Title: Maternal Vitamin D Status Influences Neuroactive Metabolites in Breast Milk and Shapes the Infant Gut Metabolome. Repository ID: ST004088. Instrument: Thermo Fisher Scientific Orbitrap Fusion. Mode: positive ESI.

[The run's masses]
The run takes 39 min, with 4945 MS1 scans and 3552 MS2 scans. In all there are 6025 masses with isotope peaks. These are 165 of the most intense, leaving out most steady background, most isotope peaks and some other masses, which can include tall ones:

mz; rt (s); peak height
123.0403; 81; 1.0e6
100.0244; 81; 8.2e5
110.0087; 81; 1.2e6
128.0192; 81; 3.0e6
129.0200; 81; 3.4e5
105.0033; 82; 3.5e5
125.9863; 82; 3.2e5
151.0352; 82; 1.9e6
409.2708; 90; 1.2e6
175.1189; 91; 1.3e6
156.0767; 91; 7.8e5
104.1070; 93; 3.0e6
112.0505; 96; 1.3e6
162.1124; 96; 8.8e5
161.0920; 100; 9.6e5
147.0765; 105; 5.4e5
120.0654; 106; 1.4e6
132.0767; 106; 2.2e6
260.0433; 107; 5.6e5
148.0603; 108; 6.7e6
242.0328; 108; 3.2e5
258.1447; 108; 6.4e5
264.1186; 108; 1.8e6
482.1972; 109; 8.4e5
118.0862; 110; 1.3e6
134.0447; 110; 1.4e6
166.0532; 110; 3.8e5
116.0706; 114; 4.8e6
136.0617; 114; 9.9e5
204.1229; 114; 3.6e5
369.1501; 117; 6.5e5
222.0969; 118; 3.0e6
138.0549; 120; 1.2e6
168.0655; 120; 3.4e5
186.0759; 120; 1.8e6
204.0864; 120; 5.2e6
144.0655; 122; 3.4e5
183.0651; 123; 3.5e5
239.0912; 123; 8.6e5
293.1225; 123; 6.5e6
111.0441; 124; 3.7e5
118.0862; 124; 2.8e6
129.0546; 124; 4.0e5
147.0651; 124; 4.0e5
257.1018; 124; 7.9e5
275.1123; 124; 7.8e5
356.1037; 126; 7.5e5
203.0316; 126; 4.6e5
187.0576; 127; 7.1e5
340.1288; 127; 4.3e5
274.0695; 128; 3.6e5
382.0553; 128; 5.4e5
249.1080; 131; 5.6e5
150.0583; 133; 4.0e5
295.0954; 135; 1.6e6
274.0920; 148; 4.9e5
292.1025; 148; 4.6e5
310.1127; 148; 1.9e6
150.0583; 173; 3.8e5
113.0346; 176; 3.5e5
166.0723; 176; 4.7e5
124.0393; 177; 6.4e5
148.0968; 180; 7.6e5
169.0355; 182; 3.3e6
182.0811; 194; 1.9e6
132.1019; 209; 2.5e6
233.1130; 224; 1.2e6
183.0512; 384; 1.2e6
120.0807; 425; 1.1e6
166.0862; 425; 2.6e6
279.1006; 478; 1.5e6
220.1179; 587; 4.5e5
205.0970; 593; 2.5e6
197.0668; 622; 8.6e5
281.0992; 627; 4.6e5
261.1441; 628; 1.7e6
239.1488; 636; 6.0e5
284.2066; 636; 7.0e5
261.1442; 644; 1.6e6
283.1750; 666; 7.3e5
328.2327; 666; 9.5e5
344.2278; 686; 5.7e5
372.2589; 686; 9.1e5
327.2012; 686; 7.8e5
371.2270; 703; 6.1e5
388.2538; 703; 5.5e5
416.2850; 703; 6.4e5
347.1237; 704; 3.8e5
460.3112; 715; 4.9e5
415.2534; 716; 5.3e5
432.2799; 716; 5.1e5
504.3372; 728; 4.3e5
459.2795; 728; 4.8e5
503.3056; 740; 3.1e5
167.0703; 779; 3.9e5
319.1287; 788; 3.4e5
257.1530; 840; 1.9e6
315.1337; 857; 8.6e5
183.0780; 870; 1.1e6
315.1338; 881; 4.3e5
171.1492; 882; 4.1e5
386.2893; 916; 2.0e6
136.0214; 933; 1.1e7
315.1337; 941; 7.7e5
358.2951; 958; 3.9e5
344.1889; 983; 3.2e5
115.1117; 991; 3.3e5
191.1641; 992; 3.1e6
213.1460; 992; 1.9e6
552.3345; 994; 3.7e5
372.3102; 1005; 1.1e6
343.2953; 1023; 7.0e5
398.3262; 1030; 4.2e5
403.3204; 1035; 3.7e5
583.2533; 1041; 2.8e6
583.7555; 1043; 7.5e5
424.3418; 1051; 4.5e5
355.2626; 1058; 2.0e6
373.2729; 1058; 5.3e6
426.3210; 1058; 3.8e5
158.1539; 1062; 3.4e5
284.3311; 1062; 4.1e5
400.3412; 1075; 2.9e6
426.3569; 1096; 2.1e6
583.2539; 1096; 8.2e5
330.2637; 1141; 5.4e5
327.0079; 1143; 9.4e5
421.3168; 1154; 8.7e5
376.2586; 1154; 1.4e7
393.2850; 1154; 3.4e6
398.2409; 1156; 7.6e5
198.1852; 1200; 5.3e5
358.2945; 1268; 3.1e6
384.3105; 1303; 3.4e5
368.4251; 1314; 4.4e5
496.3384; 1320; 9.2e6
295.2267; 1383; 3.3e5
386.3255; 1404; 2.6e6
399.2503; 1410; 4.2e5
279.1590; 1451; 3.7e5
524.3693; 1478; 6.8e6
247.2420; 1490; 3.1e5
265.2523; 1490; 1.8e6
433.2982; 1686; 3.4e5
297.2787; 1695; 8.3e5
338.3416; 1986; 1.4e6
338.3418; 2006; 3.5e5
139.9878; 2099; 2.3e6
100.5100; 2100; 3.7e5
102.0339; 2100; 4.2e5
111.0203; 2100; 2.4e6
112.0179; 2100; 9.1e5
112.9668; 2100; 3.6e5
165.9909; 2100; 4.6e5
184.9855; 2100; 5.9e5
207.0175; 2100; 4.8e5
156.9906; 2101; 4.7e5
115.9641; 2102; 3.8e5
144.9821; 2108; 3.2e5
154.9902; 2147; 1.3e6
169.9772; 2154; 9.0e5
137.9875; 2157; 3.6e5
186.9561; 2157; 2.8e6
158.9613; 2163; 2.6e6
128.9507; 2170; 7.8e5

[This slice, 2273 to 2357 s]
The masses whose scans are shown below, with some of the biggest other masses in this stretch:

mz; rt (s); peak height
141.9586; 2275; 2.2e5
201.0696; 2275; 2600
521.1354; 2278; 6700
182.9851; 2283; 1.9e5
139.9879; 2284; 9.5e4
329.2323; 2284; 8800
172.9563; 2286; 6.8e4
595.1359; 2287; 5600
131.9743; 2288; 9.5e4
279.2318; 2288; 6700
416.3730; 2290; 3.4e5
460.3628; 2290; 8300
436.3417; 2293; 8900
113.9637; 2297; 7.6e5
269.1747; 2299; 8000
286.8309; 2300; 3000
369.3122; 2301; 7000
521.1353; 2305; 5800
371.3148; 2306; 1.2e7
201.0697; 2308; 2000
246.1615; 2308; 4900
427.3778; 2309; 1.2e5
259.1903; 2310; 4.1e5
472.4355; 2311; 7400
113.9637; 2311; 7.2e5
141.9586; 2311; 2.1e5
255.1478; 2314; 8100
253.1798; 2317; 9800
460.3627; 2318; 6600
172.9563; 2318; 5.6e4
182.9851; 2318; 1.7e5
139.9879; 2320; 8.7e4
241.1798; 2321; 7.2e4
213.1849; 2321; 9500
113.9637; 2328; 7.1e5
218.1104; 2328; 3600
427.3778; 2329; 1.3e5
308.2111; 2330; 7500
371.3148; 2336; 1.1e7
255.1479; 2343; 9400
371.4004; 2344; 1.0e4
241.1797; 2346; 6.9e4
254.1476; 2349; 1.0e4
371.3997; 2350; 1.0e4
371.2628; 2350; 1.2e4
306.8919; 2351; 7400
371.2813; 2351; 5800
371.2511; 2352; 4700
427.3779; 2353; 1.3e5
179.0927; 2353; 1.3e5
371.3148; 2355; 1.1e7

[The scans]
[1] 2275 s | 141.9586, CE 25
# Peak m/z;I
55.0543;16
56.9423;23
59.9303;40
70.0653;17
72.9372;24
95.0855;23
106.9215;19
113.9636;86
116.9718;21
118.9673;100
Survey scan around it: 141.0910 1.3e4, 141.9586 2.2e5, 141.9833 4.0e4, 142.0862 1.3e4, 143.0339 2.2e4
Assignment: Likely inorganic or metal-containing ion.

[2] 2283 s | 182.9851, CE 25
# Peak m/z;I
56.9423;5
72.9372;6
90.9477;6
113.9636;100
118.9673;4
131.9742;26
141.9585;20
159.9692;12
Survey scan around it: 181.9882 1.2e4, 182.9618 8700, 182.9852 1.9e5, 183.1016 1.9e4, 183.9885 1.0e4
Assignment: Likely inorganic or metal-containing ion.

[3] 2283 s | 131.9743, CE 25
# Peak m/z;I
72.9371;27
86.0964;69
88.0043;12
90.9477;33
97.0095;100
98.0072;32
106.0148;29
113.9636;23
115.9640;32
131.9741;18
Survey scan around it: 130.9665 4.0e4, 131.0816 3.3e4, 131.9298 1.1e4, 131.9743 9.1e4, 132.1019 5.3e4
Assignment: Probably not a sample metabolite as such: iron adduct ion, FeC2H6NO2+. A better scan would help confirm this.

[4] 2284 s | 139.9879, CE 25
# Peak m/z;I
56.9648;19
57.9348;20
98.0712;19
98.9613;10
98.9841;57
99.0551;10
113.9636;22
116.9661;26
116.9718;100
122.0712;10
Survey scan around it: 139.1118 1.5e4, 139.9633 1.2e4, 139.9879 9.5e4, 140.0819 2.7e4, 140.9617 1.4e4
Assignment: Likely inorganic or metal-containing ion.

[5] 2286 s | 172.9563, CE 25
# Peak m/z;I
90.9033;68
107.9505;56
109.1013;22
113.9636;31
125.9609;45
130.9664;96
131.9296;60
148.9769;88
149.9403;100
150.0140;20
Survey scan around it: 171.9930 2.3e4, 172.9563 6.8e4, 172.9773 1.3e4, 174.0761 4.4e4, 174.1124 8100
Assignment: Likely inorganic or metal-containing ion.

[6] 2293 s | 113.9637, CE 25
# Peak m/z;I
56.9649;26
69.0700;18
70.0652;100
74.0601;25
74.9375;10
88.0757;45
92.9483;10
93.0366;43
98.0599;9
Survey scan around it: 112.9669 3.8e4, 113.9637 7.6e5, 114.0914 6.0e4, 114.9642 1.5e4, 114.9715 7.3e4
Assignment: Formula: undetermined. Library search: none.

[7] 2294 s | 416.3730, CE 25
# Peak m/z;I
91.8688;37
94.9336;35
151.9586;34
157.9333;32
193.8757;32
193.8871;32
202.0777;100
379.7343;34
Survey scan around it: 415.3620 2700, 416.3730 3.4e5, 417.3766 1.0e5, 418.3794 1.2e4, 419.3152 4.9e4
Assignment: Ion formula probably C24H50NO4+. Much of the strong signal is not assigned to this ion.

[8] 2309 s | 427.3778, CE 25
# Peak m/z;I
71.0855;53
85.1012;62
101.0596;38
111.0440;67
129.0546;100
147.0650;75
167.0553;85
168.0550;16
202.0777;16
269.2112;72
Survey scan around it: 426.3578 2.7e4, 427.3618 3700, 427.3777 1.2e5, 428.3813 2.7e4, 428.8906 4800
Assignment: Likely formula C26H50O4 ([M+H]+, ion C26H51O4+). Class: Fatty Acyls.
Assigned peaks:
  m/z 71.0855 C5H11+
  m/z 85.1012 C6H13+
  m/z 101.0596 C5H9O2+
  m/z 111.0440 C6H7O2+
  m/z 129.0546 C6H9O3+
  m/z 147.0650 C6H11O4+
  m/z 269.2112 C16H29O3+
Chance of each structure for C26H50O4 [M+H]+:
  bis(8-methylnonyl) hexanedioate, CC(C)CCCCCCCOC(=O)CCCCC(=O)OCCCCCCCC(C)C 13%
  didecyl hexanedioate, CCCCCCCCCCOC(=O)CCCCC(=O)OCCCCCCCCCC 5%
  CC(C)CCCC(C)CCOC(=O)CCCCC(=O)OCCC(C)CCCC(C)C (in silico) 4%
  bis(5-methyl-2-propan-2-ylhexyl) hexanedioate, CC(C)CCC(COC(=O)CCCCC(=O)OCC(CCC(C)C)C(C)C)C(C)C 4%
  bis(2-ethyloctyl) hexanedioate, CCCCCCC(CC)COC(=O)CCCCC(=O)OCC(CC)CCCCCC 4%
  other 70%

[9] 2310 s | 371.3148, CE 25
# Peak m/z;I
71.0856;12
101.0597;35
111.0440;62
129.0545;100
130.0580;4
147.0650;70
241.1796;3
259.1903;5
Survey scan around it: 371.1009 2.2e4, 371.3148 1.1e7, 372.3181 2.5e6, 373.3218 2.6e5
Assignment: C22H42O4, seen as [M+H]+. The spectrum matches Di(2-ethylhexyl) adipate, CCCCC(CC)COC(=O)CCCCC(=O)OCC(CC)CCCC (MSI level 2). (Lipids and lipid-like molecules / Fatty Acyls).
Assigned peaks:
  m/z 71.0856 C5H11+
  m/z 101.0597 C5H9O2+
  m/z 111.0440 C6H7O2+
  m/z 129.0545 C6H9O3+
  m/z 147.0650 C6H11O4+
  m/z 241.1796 C14H25O3+ from *C(=O)CCCCC(=O)OCC(CC)CCCC
  m/z 259.1903 C14H27O4+ from *OC(=O)CCCCC(=O)OCC(CC)CCCC

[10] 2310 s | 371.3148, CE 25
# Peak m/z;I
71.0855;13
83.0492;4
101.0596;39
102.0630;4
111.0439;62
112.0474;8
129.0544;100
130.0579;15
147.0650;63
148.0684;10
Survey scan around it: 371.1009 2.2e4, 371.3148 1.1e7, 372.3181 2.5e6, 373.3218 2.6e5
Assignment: Neutral formula C22H42O4 ([M+H]+); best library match Di(2-ethylhexyl) adipate, SMILES CCCCC(CC)COC(=O)CCCCC(=O)OCC(CC)CCCC. Compound class: Fatty Acyls.
Assigned peaks:
  m/z 71.0855 C5H11+
  m/z 83.0492 C5H7O+
  m/z 101.0596 C5H9O2+
  m/z 111.0439 C6H7O2+
  m/z 129.0544 C6H9O3+
  m/z 147.0650 C6H11O4+

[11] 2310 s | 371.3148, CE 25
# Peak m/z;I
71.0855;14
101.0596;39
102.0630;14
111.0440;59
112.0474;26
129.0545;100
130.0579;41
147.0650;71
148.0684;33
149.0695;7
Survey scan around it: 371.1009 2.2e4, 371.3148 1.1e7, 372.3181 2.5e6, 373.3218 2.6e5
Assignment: C22H42O4, [M+H]+: Di(2-ethylhexyl) adipate or an isomer (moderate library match). CCCCC(CC)COC(=O)CCCCC(=O)OCC(CC)CCCC. (Fatty Acyls).
Assigned peaks:
  m/z 71.0855 C5H11+
  m/z 101.0596 C5H9O2+
  m/z 111.0440 C6H7O2+
  m/z 129.0545 C6H9O3+
  m/z 147.0650 C6H11O4+

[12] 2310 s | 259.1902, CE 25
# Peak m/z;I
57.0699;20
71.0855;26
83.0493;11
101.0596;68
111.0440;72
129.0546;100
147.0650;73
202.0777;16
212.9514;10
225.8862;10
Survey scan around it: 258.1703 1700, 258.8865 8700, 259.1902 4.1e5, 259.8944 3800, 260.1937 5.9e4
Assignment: Likely Mono(2-ethylhexyl) adipate, CCCCC(CC)COC(=O)CCCCC(=O)O or a close isomer (C14H26O4, [M+H]+). Class: Fatty Acyls.
Assigned peaks:
  m/z 57.0699 C4H9+
  m/z 71.0855 C5H11+
  m/z 83.0493 C5H7O+
  m/z 101.0596 C5H9O2+
  m/z 111.0440 C6H7O2+
  m/z 129.0546 C6H9O3+
  m/z 147.0650 C6H11O4+
Chance of each structure for C14H26O4 [M+H]+:
  Mono(2-ethylhexyl) adipate, CCCCC(CC)COC(=O)CCCCC(=O)O 20%
  Diisobutyl adipate, CC(C)COC(=O)CCCCC(=O)OCC(C)C 4%
  other 76%

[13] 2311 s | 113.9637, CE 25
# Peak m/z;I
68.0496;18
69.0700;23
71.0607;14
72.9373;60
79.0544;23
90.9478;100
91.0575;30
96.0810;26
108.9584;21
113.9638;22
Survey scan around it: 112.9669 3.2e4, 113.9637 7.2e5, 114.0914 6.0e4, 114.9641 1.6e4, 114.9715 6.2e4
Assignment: Formula: undetermined. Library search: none.

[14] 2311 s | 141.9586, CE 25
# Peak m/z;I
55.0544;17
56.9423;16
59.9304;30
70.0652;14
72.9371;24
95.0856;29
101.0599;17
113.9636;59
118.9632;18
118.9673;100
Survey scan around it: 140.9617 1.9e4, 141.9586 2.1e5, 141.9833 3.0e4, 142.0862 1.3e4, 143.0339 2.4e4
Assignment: Likely inorganic or metal-containing ion.

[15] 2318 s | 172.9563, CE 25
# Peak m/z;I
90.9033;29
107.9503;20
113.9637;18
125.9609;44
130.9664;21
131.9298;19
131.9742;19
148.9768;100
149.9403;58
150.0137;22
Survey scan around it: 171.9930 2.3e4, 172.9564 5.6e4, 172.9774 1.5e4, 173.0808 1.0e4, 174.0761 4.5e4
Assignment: Likely inorganic or metal-containing ion.

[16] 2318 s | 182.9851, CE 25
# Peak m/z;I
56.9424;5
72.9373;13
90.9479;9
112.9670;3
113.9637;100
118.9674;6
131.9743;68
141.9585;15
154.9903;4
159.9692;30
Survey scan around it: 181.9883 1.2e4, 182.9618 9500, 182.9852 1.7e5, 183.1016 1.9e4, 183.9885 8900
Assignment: Likely inorganic or metal-containing ion.

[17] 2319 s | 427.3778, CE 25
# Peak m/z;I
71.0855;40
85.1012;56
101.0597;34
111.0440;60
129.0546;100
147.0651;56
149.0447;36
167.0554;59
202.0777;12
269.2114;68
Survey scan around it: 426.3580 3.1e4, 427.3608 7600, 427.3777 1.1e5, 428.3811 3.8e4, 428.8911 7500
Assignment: Likely formula C26H50O4 ([M+H]+, ion C26H51O4+). Class: Fatty Acyls.
Assigned peaks:
  m/z 71.0855 C5H11+
  m/z 85.1012 C6H13+
  m/z 101.0597 C5H9O2+
  m/z 111.0440 C6H7O2+
  m/z 129.0546 C6H9O3+
  m/z 147.0651 C6H11O4+
  m/z 269.2114 C16H29O3+
Chance of each structure for C26H50O4 [M+H]+:
  bis(8-methylnonyl) hexanedioate, CC(C)CCCCCCCOC(=O)CCCCC(=O)OCCCCCCCC(C)C 13%
  didecyl hexanedioate, CCCCCCCCCCOC(=O)CCCCC(=O)OCCCCCCCCCC 5%
  CC(C)CCCC(C)CCOC(=O)CCCCC(=O)OCCC(C)CCCC(C)C (in silico) 4%
  bis(5-methyl-2-propan-2-ylhexyl) hexanedioate, CC(C)CCC(COC(=O)CCCCC(=O)OCC(CCC(C)C)C(C)C)C(C)C 4%
  bis(2-ethyloctyl) hexanedioate, CCCCCCC(CC)COC(=O)CCCCC(=O)OCC(CC)CCCCCC 4%
  other 70%

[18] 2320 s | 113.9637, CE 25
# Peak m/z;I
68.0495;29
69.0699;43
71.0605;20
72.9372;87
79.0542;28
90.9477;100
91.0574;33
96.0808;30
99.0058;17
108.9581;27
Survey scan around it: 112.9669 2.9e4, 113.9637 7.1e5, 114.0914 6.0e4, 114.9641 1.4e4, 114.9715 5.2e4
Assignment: Formula: undetermined. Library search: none.

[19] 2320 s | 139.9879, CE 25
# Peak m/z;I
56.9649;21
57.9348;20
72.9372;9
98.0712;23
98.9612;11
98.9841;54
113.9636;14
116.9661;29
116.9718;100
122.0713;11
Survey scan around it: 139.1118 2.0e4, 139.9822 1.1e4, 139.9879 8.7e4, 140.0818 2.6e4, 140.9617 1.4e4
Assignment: Likely inorganic or metal-containing ion.

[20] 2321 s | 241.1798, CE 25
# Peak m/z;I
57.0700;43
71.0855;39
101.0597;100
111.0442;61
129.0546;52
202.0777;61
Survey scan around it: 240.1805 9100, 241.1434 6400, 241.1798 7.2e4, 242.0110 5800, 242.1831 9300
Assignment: The ion is C14H25O3+.
Assigned peaks:
  m/z 57.0700 C4H9+
  m/z 71.0855 C5H11+
  m/z 101.0597 C5H9O2+
  m/z 111.0442 C6H7O2+
  m/z 129.0546 C6H9O3+

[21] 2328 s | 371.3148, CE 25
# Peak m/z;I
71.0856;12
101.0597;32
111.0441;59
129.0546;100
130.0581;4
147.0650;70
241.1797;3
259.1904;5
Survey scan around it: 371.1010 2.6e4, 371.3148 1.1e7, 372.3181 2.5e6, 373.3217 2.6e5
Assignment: C22H42O4, seen as [M+H]+. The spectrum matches Di(2-ethylhexyl) adipate, CCCCC(CC)COC(=O)CCCCC(=O)OCC(CC)CCCC (MSI level 2). (Fatty Acyls).
Assigned peaks:
  m/z 71.0856 C5H11+
  m/z 101.0597 C5H9O2+
  m/z 111.0441 C6H7O2+
  m/z 129.0546 C6H9O3+
  m/z 147.0650 C6H11O4+
  m/z 241.1797 C14H25O3+ from *C(=O)CCCCC(=O)OCC(CC)CCCC
  m/z 259.1904 C14H27O4+ from *OC(=O)CCCCC(=O)OCC(CC)CCCC

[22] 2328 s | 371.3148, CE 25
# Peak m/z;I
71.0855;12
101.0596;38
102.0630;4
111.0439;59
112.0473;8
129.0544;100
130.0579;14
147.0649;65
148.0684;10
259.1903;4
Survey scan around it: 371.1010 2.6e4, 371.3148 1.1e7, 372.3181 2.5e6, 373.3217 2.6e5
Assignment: Putatively Di(2-ethylhexyl) adipate (C22H42O4, [M+H]+): CCCCC(CC)COC(=O)CCCCC(=O)OCC(CC)CCCC. Belongs to Lipids and lipid-like molecules / Fatty Acyls.
Assigned peaks:
  m/z 71.0855 C5H11+
  m/z 101.0596 C5H9O2+
  m/z 111.0439 C6H7O2+
  m/z 129.0544 C6H9O3+
  m/z 147.0649 C6H11O4+
  m/z 259.1903 C14H27O4+ from *OC(=O)CCCCC(=O)OCC(CC)CCCC

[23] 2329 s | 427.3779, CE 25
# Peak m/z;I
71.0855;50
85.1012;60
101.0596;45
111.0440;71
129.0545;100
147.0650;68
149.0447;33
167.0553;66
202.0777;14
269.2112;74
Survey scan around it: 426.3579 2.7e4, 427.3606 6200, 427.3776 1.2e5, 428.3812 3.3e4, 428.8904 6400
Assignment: Likely formula C26H50O4 ([M+H]+, ion C26H51O4+). Class: Fatty Acyls.
Assigned peaks:
  m/z 71.0855 C5H11+
  m/z 85.1012 C6H13+
  m/z 101.0596 C5H9O2+
  m/z 111.0440 C6H7O2+
  m/z 129.0545 C6H9O3+
  m/z 147.0650 C6H11O4+
  m/z 269.2112 C16H29O3+
Chance of each structure for C26H50O4 [M+H]+:
  bis(8-methylnonyl) hexanedioate, CC(C)CCCCCCCOC(=O)CCCCC(=O)OCCCCCCCC(C)C 13%
  didecyl hexanedioate, CCCCCCCCCCOC(=O)CCCCC(=O)OCCCCCCCCCC 5%
  CC(C)CCCC(C)CCOC(=O)CCCCC(=O)OCCC(C)CCCC(C)C (in silico) 4%
  bis(5-methyl-2-propan-2-ylhexyl) hexanedioate, CC(C)CCC(COC(=O)CCCCC(=O)OCC(CCC(C)C)C(C)C)C(C)C 4%
  bis(2-ethyloctyl) hexanedioate, CCCCCCC(CC)COC(=O)CCCCC(=O)OCC(CC)CCCCCC 4%
  other 70%

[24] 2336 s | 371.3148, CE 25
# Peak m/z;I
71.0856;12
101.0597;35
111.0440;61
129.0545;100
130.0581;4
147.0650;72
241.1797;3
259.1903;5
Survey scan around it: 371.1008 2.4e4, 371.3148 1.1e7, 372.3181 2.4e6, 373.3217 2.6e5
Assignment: Neutral formula C22H42O4 ([M+H]+); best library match Di(2-ethylhexyl) adipate, SMILES CCCCC(CC)COC(=O)CCCCC(=O)OCC(CC)CCCC. Class: Fatty Acyls.
Assigned peaks:
  m/z 71.0856 C5H11+
  m/z 101.0597 C5H9O2+
  m/z 111.0440 C6H7O2+
  m/z 129.0545 C6H9O3+
  m/z 147.0650 C6H11O4+
  m/z 241.1797 C14H25O3+ from *C(=O)CCCCC(=O)OCC(CC)CCCC
  m/z 259.1903 C14H27O4+ from *OC(=O)CCCCC(=O)OCC(CC)CCCC

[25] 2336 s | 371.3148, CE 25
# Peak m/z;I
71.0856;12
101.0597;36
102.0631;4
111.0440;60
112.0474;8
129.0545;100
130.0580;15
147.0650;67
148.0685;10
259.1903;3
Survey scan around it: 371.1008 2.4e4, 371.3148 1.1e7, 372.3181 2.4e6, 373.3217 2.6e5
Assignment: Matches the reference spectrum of Di(2-ethylhexyl) adipate. Formula C22H42O4, ion [M+H]+, structure O(CC(CC)CCCC)C(=O)CCCCC(=O)OCC(CC)CCCC. Belongs to Lipids and lipid-like molecules > Fatty Acyls.
Assigned peaks:
  m/z 71.0856 C5H11+
  m/z 101.0597 C5H9O2+
  m/z 111.0440 C6H7O2+
  m/z 129.0545 C6H9O3+
  m/z 147.0650 C6H11O4+
  m/z 259.1903 C14H27O4+ from *OC(=O)CCCCC(=O)OCC(CC)CCCC

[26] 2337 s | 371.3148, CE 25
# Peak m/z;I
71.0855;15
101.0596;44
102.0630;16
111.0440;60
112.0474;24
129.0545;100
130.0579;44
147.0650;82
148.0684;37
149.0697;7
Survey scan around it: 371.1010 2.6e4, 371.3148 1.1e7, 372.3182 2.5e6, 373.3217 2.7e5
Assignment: Formula C22H42O4, ion [M+H]+. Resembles Di(2-ethylhexyl) adipate (CCCCC(CC)COC(=O)CCCCC(=O)OCC(CC)CCCC) but not peak for peak; possibly an isomer. Compound class: Lipids and lipid-like molecules / Fatty Acyls.
Assigned peaks:
  m/z 71.0855 C5H11+
  m/z 101.0596 C5H9O2+
  m/z 111.0440 C6H7O2+
  m/z 129.0545 C6H9O3+
  m/z 147.0650 C6H11O4+

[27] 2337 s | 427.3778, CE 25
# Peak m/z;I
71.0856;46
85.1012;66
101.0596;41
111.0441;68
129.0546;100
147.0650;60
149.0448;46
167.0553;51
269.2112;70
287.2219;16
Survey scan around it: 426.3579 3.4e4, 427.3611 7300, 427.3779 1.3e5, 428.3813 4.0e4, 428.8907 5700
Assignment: Likely formula C26H50O4 ([M+H]+, ion C26H51O4+). Class: Fatty Acyls.
Assigned peaks:
  m/z 71.0856 C5H11+
  m/z 85.1012 C6H13+
  m/z 101.0596 C5H9O2+
  m/z 111.0441 C6H7O2+
  m/z 129.0546 C6H9O3+
  m/z 147.0650 C6H11O4+
  m/z 269.2112 C16H29O3+
  m/z 287.2219 C16H31O4+
Chance of each structure for C26H50O4 [M+H]+:
  bis(8-methylnonyl) hexanedioate, CC(C)CCCCCCCOC(=O)CCCCC(=O)OCCCCCCCC(C)C 13%
  didecyl hexanedioate, CCCCCCCCCCOC(=O)CCCCC(=O)OCCCCCCCCCC 5%
  CC(C)CCCC(C)CCOC(=O)CCCCC(=O)OCCC(C)CCCC(C)C (in silico) 4%
  bis(5-methyl-2-propan-2-ylhexyl) hexanedioate, CC(C)CCC(COC(=O)CCCCC(=O)OCC(CCC(C)C)C(C)C)C(C)C 4%
  bis(2-ethyloctyl) hexanedioate, CCCCCCC(CC)COC(=O)CCCCC(=O)OCC(CC)CCCCCC 4%
  other 70%

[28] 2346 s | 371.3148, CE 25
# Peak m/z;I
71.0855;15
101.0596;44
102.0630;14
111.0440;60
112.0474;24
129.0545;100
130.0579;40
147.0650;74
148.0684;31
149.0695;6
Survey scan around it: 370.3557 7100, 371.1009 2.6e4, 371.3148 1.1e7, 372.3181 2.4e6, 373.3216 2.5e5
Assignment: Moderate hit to Di(2-ethylhexyl) adipate, CCCCC(CC)COC(=O)CCCCC(=O)OCC(CC)CCCC; C22H42O4 as [M+H]+. The formula is firmer than the structure. (Lipids and lipid-like molecules / Fatty Acyls).
Assigned peaks:
  m/z 71.0855 C5H11+
  m/z 101.0596 C5H9O2+
  m/z 111.0440 C6H7O2+
  m/z 129.0545 C6H9O3+
  m/z 147.0650 C6H11O4+

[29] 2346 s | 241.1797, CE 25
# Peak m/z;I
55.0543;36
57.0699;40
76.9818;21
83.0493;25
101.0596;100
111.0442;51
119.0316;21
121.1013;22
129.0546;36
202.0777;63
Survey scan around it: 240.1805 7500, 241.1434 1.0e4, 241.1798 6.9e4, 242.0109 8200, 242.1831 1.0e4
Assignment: The ion is C14H25O3+.
Assigned peaks:
  m/z 55.0543 C4H7+
  m/z 57.0699 C4H9+
  m/z 83.0493 C5H7O+
  m/z 101.0596 C5H9O2+
  m/z 111.0442 C6H7O2+
  m/z 121.1013 C9H13+
  m/z 129.0546 C6H9O3+

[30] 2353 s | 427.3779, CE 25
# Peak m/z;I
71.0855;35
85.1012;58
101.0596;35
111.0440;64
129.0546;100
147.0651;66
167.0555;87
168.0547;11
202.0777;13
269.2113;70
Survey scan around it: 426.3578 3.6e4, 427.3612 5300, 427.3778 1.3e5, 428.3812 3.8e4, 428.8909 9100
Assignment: Likely formula C26H50O4 ([M+H]+, ion C26H51O4+). Class: Fatty Acyls.
Assigned peaks:
  m/z 71.0855 C5H11+
  m/z 85.1012 C6H13+
  m/z 101.0596 C5H9O2+
  m/z 111.0440 C6H7O2+
  m/z 129.0546 C6H9O3+
  m/z 147.0651 C6H11O4+
  m/z 269.2113 C16H29O3+
Chance of each structure for C26H50O4 [M+H]+:
  bis(8-methylnonyl) hexanedioate, CC(C)CCCCCCCOC(=O)CCCCC(=O)OCCCCCCCC(C)C 13%
  didecyl hexanedioate, CCCCCCCCCCOC(=O)CCCCC(=O)OCCCCCCCCCC 5%
  CC(C)CCCC(C)CCOC(=O)CCCCC(=O)OCCC(C)CCCC(C)C (in silico) 4%
  bis(5-methyl-2-propan-2-ylhexyl) hexanedioate, CC(C)CCC(COC(=O)CCCCC(=O)OCC(CCC(C)C)C(C)C)C(C)C 4%
  bis(2-ethyloctyl) hexanedioate, CCCCCCC(CC)COC(=O)CCCCC(=O)OCC(CC)CCCCCC 4%
  other 70%

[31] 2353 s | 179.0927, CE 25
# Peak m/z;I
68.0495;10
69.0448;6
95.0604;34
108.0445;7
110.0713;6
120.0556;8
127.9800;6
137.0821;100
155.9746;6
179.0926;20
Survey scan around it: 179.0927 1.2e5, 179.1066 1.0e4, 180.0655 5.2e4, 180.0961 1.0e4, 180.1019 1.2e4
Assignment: Ion formula probably C8H11N4O+.
Assigned peaks:
  m/z 68.0495 C4H6N+
  m/z 69.0448 C3H5N2+
  m/z 95.0604 C5H7N2+ (C3H4N2O lost)
  m/z 108.0445 C6H6NO+ (C2H5N3 lost)
  m/z 110.0713 C5H8N3+ (C3H3NO lost)
  m/z 120.0556 C6H6N3+ (C2H5NO lost)
  m/z 137.0821 C6H9N4+ (C2H2O lost)
  m/z 179.0926 C8H11N4O+ precursor

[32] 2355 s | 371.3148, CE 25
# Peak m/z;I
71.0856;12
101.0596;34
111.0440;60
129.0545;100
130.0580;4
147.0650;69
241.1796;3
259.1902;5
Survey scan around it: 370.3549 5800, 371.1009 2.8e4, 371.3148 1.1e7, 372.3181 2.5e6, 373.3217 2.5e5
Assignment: [M+H]+ of Di(2-ethylhexyl) adipate (C22H42O4); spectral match. C(CC)(CCCC)COC(=O)CCCCC(=O)OCC(CC)CCCC Stereochemistry is not determined. Compound class: Lipids and lipid-like molecules > Fatty Acyls.
Assigned peaks:
  m/z 71.0856 C5H11+
  m/z 101.0596 C5H9O2+
  m/z 111.0440 C6H7O2+
  m/z 129.0545 C6H9O3+
  m/z 147.0650 C6H11O4+
  m/z 241.1796 C14H25O3+ from *C(=O)CCCCC(=O)OCC(CC)CCCC
  m/z 259.1902 C14H27O4+ from *OC(=O)CCCCC(=O)OCC(CC)CCCC

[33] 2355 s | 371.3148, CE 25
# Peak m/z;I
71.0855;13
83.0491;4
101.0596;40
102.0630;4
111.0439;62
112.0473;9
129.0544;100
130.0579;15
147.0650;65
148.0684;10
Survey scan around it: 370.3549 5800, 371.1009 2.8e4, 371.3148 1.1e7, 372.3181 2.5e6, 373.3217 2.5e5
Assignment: Di(2-ethylhexyl) adipate, C22H42O4, [M+H]+, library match (level 2). SMILES C(OC(=O)CCCCC(=O)OCC(CC)CCCC)C(CC)CCCC. Compound class: Fatty Acyls.
Assigned peaks:
  m/z 71.0855 C5H11+
  m/z 83.0491 C5H7O+
  m/z 101.0596 C5H9O2+
  m/z 111.0439 C6H7O2+
  m/z 129.0544 C6H9O3+
  m/z 147.0650 C6H11O4+

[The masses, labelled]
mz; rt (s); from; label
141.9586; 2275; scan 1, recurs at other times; probably an inorganic or metal-containing ion (perhaps background, or a peak's tail)
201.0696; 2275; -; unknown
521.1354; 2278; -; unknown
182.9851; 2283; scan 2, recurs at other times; probably an inorganic or metal-containing ion (perhaps background, or a peak's tail)
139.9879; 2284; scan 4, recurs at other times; probably an inorganic or metal-containing ion (perhaps background, or a peak's tail)
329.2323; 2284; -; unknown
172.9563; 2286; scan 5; probably an inorganic or metal-containing ion
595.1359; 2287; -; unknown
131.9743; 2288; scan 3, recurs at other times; probably an iron adduct ion (perhaps background, or a peak's tail)
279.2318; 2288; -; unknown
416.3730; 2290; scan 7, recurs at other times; tentatively C24H50NO4+ (the spectrum may be mixed) (perhaps background, or a peak's tail)
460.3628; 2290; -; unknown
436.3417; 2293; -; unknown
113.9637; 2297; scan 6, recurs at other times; unknown (perhaps background, or a peak's tail)
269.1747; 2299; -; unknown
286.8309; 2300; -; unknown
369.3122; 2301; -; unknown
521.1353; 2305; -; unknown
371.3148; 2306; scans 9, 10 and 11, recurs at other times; putatively Di(2-ethylhexyl) adipate, C22H42O4 [M+H]+, usually a lab contaminant (perhaps background, or a peak's tail)
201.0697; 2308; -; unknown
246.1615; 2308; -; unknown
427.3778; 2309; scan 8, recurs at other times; probably C26H50O4 [M+H]+ (perhaps background, or a peak's tail)
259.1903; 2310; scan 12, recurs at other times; likely Mono(2-ethylhexyl) adipate or an isomer, C14H26O4 [M+H]+, usually a lab contaminant (perhaps background, or a peak's tail)
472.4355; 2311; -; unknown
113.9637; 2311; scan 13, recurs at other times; unknown (perhaps background, or a peak's tail)
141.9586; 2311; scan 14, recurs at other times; probably an inorganic or metal-containing ion (perhaps background, or a peak's tail)
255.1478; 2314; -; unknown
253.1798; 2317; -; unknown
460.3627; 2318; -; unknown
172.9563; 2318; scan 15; probably an inorganic or metal-containing ion
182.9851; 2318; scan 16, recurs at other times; probably an inorganic or metal-containing ion (perhaps background, or a peak's tail)
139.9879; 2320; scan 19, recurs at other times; probably an inorganic or metal-containing ion (perhaps background, or a peak's tail)
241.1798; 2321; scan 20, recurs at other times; C14H25O3+ (perhaps background, or a peak's tail)
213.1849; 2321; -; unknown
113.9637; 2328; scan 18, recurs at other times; unknown (perhaps background, or a peak's tail)
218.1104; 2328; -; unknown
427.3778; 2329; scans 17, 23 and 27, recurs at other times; probably C26H50O4 [M+H]+ (perhaps background, or a peak's tail)
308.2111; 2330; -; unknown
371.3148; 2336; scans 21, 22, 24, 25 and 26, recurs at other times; putatively Di(2-ethylhexyl) adipate, C22H42O4 [M+H]+, usually a lab contaminant (perhaps background, or a peak's tail)
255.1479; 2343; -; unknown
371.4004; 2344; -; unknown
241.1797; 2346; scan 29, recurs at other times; C14H25O3+ (perhaps background, or a peak's tail)
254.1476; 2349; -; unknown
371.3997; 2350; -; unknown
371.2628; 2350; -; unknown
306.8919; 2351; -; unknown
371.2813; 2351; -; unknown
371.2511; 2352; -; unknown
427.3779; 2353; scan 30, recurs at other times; probably C26H50O4 [M+H]+ (perhaps background, or a peak's tail)
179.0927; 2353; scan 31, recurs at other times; tentatively C8H11N4O+ (perhaps background, or a peak's tail)
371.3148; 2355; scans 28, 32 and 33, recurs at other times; putatively Di(2-ethylhexyl) adipate, C22H42O4 [M+H]+, usually a lab contaminant (perhaps background, or a peak's tail)